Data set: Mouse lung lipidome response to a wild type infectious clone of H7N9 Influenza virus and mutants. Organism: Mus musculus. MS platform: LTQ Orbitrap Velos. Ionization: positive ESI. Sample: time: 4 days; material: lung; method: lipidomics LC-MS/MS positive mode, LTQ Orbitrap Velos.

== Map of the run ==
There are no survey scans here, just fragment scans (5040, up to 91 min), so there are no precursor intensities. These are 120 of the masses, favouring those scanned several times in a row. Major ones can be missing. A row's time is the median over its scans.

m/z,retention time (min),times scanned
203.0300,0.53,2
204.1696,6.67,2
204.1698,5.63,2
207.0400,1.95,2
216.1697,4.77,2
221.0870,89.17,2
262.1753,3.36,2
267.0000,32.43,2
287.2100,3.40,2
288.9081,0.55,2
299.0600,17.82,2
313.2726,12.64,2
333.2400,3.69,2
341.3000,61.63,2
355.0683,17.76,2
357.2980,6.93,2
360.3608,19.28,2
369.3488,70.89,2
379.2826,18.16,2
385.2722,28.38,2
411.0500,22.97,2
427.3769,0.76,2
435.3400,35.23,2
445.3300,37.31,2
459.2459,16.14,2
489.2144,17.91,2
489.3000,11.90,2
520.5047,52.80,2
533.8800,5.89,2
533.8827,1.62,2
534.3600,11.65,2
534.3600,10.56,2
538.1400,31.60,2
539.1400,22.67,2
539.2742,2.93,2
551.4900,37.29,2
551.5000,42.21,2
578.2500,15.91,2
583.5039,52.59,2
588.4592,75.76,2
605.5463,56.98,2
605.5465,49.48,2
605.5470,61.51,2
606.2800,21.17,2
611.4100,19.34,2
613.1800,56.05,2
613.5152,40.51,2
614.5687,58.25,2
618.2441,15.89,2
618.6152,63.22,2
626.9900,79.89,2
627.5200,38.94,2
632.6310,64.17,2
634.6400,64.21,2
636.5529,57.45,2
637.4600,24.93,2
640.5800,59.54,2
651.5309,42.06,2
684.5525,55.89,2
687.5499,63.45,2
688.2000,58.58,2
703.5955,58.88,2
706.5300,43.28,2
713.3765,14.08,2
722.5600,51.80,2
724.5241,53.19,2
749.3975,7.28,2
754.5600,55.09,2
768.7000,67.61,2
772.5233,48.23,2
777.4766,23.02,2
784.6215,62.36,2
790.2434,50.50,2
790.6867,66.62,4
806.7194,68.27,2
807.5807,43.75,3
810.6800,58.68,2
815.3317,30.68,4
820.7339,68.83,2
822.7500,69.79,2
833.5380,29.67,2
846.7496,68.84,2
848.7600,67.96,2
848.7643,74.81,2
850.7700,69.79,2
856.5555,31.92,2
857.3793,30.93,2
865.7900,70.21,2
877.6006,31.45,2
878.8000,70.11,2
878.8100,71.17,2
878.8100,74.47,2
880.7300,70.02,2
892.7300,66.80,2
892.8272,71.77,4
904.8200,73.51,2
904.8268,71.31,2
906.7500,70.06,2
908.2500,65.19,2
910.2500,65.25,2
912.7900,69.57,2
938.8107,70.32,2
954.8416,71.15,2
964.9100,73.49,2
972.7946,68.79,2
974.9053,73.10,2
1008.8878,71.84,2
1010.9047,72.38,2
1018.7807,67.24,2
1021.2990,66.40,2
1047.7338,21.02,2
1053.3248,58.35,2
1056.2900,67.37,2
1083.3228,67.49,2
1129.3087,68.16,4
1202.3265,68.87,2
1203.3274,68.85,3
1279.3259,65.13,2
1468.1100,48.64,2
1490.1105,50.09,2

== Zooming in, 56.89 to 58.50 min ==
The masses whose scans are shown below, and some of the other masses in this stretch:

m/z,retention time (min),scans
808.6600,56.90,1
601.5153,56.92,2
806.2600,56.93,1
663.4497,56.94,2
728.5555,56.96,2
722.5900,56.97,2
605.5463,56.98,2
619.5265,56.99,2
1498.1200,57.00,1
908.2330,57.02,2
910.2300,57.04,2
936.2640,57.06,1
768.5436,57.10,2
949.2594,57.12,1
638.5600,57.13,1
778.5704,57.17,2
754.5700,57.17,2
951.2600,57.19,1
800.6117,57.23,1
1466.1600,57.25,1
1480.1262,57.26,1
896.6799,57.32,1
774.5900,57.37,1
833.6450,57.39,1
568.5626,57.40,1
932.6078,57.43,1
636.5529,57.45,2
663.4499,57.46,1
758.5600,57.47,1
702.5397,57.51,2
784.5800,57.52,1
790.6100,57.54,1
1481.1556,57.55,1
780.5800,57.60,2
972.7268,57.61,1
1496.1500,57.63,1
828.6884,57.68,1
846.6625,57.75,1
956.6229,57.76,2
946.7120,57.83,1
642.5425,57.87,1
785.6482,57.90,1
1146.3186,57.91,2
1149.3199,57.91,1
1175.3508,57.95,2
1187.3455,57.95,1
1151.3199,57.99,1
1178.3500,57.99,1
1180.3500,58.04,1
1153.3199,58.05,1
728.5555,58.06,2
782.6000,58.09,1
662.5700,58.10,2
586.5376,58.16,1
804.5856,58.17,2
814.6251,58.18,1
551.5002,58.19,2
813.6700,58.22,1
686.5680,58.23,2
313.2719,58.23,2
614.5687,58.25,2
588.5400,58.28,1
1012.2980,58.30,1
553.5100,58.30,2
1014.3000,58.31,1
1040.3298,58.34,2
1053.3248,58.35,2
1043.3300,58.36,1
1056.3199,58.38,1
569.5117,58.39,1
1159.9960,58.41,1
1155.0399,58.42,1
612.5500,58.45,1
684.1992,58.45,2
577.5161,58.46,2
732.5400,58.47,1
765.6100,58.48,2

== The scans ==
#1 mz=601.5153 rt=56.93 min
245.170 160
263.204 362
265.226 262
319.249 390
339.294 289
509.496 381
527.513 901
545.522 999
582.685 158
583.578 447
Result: Best ion formula, uncertain: C39H69O4+. Some main peaks are unassigned, so the spectrum may be mixed.

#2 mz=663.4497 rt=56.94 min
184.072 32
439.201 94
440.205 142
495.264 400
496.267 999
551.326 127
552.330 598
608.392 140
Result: Ion formula C42H64O4P+; adduct and structure open. Some main peaks are unassigned, so the spectrum may be mixed.

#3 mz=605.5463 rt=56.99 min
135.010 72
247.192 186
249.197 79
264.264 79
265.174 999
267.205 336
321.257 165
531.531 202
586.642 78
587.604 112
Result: Best ion formula, uncertain: C39H73O4+.

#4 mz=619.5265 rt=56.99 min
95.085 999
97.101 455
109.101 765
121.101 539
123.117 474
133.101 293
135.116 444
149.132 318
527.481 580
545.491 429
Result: Best ion formula, uncertain: C39H71O5+.
Peaks: 545.491 = C36H65O3+ loss of C3H6O2 | 527.481 = C36H63O2+ loss of C3H8O3 | 149.132 = C11H17+ | 135.116 = C10H15+ | 133.101 = C10H13+ | 123.117 = C9H15+ | 121.101 = C9H13+ | 109.101 = C8H13+ | 97.101 = C7H13+ | 95.085 = C7H11+

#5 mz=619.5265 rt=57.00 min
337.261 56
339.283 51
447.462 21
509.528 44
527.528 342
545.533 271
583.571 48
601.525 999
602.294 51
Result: Best ion formula, uncertain: C39H71O5+. Some main peaks are unassigned, so the spectrum may be mixed.

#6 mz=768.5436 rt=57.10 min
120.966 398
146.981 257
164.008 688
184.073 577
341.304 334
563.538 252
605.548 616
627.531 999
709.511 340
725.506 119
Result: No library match. No confident formula.

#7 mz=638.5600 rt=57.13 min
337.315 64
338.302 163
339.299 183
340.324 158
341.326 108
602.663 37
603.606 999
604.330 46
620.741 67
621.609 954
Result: Best ion formula, uncertain: C39H74NO5+. What was isolated is the M+2 isotope of that ion.

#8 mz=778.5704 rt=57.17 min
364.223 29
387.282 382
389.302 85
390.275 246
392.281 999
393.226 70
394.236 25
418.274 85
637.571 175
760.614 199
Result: Ion formula C45H81NO7P+; adduct and structure open. This scan alone may not settle the call.
Peaks: 418.274 = C28H36NO2+ | 390.275 = C20H41NO4P+ | 389.302 = C25H41O3+

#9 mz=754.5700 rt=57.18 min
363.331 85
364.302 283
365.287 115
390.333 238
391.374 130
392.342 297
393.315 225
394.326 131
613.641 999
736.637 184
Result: Best ion formula, uncertain: C43H81NO7P+. This scan alone may not settle the call.

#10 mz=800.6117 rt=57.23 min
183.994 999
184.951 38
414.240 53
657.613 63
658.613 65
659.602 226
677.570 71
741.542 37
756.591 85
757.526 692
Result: Ion C45H87NO8P+, likely [M+H]+ of C45H86NO8P; structure open. Likely class: Glycerophospholipids.
Peaks: 756.591 = C43H83NO7P+ loss of C2H4O | 658.613 = C43H80NO3+ | 657.613 = C44H81O3+

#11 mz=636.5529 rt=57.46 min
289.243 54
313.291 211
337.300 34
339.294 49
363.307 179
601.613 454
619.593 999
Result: Reads as inorganic or metal-containing ion.

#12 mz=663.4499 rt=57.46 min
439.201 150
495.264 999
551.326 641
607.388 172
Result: [M+H]+ of C42H63O4P, probably Tris(2,4-di-tert-butylphenyl)phosphate, CC(C)(C)c1ccc(OP(=O)(Oc2ccc(C(C)(C)C)cc2C(C)(C)C)Oc2ccc(C(C)(C)C)cc2C(C)(C)C)c(C(C)(C)C)c1.
Peaks: 607.388 = C38H56O4P+ loss of C4H8 | 551.326 = C34H48O4P+ | 495.264 = C30H40O4P+ | 439.201 = C26H32O4P+
Chance of each structure for C42H63O4P [M+H]+: Tris(2,4-di-tert-butylphenyl)phosphate, CC(C)(C)c1ccc(OP(=O)(Oc2ccc(C(C)(C)C)cc2C(C)(C)C)Oc2ccc(C(C)(C)C)cc2C(C)(C)C)c(C(C)(C)C)c1, p=0.80 | tris(3,5-ditert-butylphenyl) phosphate, CC(C)(C)c1cc(OP(=O)(Oc2cc(C(C)(C)C)cc(C(C)(C)C)c2)Oc2cc(C(C)(C)C)cc(C(C)(C)C)c2)cc(C(C)(C)C)c1, p=0.04 | none of these, p=0.16

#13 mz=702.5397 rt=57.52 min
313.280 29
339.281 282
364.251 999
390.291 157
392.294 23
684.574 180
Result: Ion formula C39H77NO7P+; adduct and structure open. This scan alone may not settle the call.

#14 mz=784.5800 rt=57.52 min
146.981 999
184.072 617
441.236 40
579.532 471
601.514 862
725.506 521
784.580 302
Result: Best ion formula, uncertain: C42H84NNaO8P+.
Peaks: 784.580 = C42H84NNaO8P+ precursor | 725.506 = C39H75NaO8P+ loss of C3H9N | 146.981 = C2H5NaO4P+

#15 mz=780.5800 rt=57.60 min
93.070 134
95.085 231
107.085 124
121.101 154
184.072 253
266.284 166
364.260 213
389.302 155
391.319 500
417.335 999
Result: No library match. No confident formula. Small ions: 121.101 C9H13+, 107.085 C8H11+, 95.085 C7H11+, 93.070 C7H9+.

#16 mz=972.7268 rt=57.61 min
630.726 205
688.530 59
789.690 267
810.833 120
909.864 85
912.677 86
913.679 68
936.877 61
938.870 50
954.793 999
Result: Best ion formula, uncertain: C54H102NO13+. This scan alone may not settle the call. Some main peaks are unassigned, so the spectrum may be mixed.

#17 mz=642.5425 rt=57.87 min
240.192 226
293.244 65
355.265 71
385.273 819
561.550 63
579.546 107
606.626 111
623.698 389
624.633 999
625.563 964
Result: Best ion formula, uncertain: C41H72NO4+. Some main peaks are unassigned, so the spectrum may be mixed.

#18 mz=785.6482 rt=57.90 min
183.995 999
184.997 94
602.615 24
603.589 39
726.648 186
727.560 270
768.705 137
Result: Best ion formula, uncertain: C45H90N2O6P+.

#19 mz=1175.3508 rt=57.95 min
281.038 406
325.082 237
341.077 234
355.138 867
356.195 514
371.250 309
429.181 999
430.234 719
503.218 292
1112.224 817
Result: Best ion formula, uncertain: C56H64NaO26+.
Peaks: 430.234 = C25H34O6+• | 429.181 = C29H26NaO2+ | 356.195 = C20H29NaO4+• | 355.138 = C17H23O8+ | 341.077 = C20H14NaO4+ | 325.082 = C20H14NaO3+

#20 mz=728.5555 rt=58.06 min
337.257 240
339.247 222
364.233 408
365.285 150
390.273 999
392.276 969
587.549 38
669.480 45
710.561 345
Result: A weak lead: PC 33:1, C41H80NO8P, [M+H-H2O]+.
Peaks: 669.480 = C38H70O7P+ loss of C3H9N | 392.276 = C23H38NO4+ | 390.273 = C24H38O4+•

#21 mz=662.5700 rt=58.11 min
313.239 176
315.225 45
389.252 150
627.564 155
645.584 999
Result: Reads as inorganic or metal-containing ion.

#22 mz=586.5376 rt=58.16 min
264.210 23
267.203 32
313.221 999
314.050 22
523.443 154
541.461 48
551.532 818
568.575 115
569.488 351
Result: Best ion formula, uncertain: C35H72NO5+. This scan alone may not settle the call. Some main peaks are unassigned, so the spectrum may be mixed.

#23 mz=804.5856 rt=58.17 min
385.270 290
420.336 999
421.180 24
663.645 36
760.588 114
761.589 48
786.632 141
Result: Ion formula C47H83NO7P+; adduct and structure open. This scan alone may not settle the call.
Peaks: 385.270 = C18H42O6P+

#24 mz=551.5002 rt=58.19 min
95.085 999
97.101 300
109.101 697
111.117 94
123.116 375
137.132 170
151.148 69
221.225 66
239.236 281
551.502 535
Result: Ion formula C35H67O4+; adduct and structure open.
Peaks: 551.502 = C35H67O4+ precursor | 239.236 = C16H31O+ | 221.225 = C16H29+ | 151.148 = C11H19+ | 137.132 = C10H17+ | 123.116 = C9H15+ | 111.117 = C8H15+ | 109.101 = C8H13+ | 97.101 = C7H13+ | 95.085 = C7H11+

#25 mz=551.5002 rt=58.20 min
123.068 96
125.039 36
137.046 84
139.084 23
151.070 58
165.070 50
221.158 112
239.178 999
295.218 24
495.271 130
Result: Ion formula C35H67O4+; adduct and structure open. This scan alone may not settle the call.
Peaks: 239.178 = C18H23+

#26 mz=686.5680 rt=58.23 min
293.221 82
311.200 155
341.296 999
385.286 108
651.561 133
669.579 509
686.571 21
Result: Best ion formula, uncertain: C43H76NO5+. This scan alone may not settle the call. Some main peaks are unassigned, so the spectrum may be mixed.

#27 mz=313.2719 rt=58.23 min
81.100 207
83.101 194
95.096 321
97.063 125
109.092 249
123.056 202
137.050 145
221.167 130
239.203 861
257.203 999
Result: Ion formula C19H37O3+; adduct and structure open. This scan alone may not settle the call. Some main peaks are unassigned, so the spectrum may be mixed.

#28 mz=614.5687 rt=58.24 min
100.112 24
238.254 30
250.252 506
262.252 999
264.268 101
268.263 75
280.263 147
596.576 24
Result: Best ion formula, uncertain: C37H76NO5+. This scan alone may not settle the call.
Peaks: 280.263 = C18H34NO+ | 268.263 = C17H34NO+ | 264.268 = C18H34N+ | 262.252 = C18H32N+ | 250.252 = C17H32N+

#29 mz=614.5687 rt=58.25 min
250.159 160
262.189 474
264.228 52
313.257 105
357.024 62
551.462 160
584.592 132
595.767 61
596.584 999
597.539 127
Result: Best ion formula, uncertain: C37H76NO5+. This scan alone may not settle the call. Some main peaks are unassigned, so the spectrum may be mixed.

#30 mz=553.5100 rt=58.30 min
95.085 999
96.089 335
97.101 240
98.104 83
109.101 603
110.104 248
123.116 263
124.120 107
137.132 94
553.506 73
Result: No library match. No confident formula. Small ions: 137.132 C10H17+, 123.116 C9H15+, 109.101 C8H13+, 97.101 C7H13+, 95.085 C7H11+.

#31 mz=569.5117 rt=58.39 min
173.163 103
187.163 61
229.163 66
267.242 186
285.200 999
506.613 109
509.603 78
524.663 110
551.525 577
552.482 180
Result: Best ion formula, uncertain: C35H69O5+. This scan alone may not settle the call. Some main peaks are unassigned, so the spectrum may be mixed.

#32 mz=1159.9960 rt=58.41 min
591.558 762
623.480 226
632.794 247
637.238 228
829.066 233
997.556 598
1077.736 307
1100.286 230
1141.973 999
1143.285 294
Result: Best ion formula, uncertain: C70H136NaO10+. Another ion of the same compound would help confirm this.

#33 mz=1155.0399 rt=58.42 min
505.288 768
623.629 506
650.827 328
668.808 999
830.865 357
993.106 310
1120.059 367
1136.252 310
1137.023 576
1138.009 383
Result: Best ion formula, uncertain: C70H140NO10+. Another ion of the same compound would help confirm this.

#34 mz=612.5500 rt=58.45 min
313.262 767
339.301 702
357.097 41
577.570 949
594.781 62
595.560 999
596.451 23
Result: Best ion formula, uncertain: C37H74NO5+. This scan alone may not settle the call. Some main peaks are unassigned, so the spectrum may be mixed.

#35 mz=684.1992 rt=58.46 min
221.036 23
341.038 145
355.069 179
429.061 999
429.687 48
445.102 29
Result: Reads as siloxane background ion. This scan alone may not settle the call.

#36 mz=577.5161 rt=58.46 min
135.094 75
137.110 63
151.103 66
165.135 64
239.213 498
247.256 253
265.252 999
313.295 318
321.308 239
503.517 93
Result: Ion formula C37H69O4+; adduct and structure open.

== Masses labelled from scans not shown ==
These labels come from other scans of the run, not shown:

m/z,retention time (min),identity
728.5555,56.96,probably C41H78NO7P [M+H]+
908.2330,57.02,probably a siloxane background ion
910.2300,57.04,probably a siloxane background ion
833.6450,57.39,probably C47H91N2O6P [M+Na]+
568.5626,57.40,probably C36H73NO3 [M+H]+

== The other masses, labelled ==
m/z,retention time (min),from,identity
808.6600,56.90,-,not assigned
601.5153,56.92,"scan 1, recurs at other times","tentatively C39H69O4+ (the spectrum may be mixed) (perhaps background, or a peak's tail)"
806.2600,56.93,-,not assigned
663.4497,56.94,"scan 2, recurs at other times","probably C42H64O4P+ (the spectrum may be mixed) (perhaps background, or a peak's tail)"
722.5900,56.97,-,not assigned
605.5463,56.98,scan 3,tentatively C39H73O4+
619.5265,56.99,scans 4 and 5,tentatively C39H71O5+
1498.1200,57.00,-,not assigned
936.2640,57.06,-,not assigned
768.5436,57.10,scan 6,not assigned
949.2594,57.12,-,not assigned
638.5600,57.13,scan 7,perhaps an isotope peak of C39H74NO5+
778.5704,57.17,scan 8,probably C45H81NO7P+
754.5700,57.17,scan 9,tentatively C43H81NO7P+
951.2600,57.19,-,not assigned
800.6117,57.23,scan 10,probably C45H86NO8P [M+H]+
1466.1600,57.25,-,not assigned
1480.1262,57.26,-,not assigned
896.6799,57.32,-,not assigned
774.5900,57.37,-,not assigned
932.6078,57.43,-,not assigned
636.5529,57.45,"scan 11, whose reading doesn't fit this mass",not assigned
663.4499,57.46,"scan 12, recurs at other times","likely Tris(2,4-di-tert-butylphenyl)phosphate, C42H63O4P [M+H]+, usually a lab contaminant (perhaps background, or a peak's tail)"
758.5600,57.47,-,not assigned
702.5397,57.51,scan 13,probably C39H77NO7P+
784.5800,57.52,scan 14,tentatively C42H84NNaO8P+
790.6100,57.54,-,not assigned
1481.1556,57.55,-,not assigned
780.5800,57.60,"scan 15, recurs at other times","not assigned (perhaps background, or a peak's tail)"
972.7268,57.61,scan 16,tentatively C54H102NO13+ (the spectrum may be mixed)
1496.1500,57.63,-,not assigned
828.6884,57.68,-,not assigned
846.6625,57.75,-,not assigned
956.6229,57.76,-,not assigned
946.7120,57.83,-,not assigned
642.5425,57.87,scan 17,tentatively C41H72NO4+ (the spectrum may be mixed)
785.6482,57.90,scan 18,tentatively C45H90N2O6P+
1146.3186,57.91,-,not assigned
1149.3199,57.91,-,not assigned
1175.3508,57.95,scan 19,tentatively C56H64NaO26+
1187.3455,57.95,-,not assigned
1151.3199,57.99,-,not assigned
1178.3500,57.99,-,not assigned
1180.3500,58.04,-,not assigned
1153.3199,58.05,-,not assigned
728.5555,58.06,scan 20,"tentatively PC 33:1, C41H80NO8P [M+H-H2O]+"
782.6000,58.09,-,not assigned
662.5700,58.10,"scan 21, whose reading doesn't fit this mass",not assigned
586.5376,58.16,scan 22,tentatively C35H72NO5+ (the spectrum may be mixed)
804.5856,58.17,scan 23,probably C47H83NO7P+
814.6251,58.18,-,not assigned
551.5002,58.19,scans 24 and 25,C35H67O4+
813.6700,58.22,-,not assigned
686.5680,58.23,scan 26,tentatively C43H76NO5+ (the spectrum may be mixed)
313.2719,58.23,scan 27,probably C19H37O3+ (the spectrum may be mixed)
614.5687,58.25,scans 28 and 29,tentatively C37H76NO5+
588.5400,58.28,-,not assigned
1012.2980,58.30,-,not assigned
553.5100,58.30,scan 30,not assigned
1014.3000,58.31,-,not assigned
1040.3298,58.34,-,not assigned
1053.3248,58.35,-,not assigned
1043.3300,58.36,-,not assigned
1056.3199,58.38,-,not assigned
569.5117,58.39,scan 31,tentatively C35H69O5+ (the spectrum may be mixed)
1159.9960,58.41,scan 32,tentatively C70H136NaO10+
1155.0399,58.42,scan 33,tentatively C70H140NO10+
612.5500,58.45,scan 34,tentatively C37H74NO5+ (the spectrum may be mixed)
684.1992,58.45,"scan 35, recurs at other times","probably a siloxane background ion (perhaps background, or a peak's tail)"
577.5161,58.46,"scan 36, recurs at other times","probably C37H69O4+ (perhaps background, or a peak's tail)"
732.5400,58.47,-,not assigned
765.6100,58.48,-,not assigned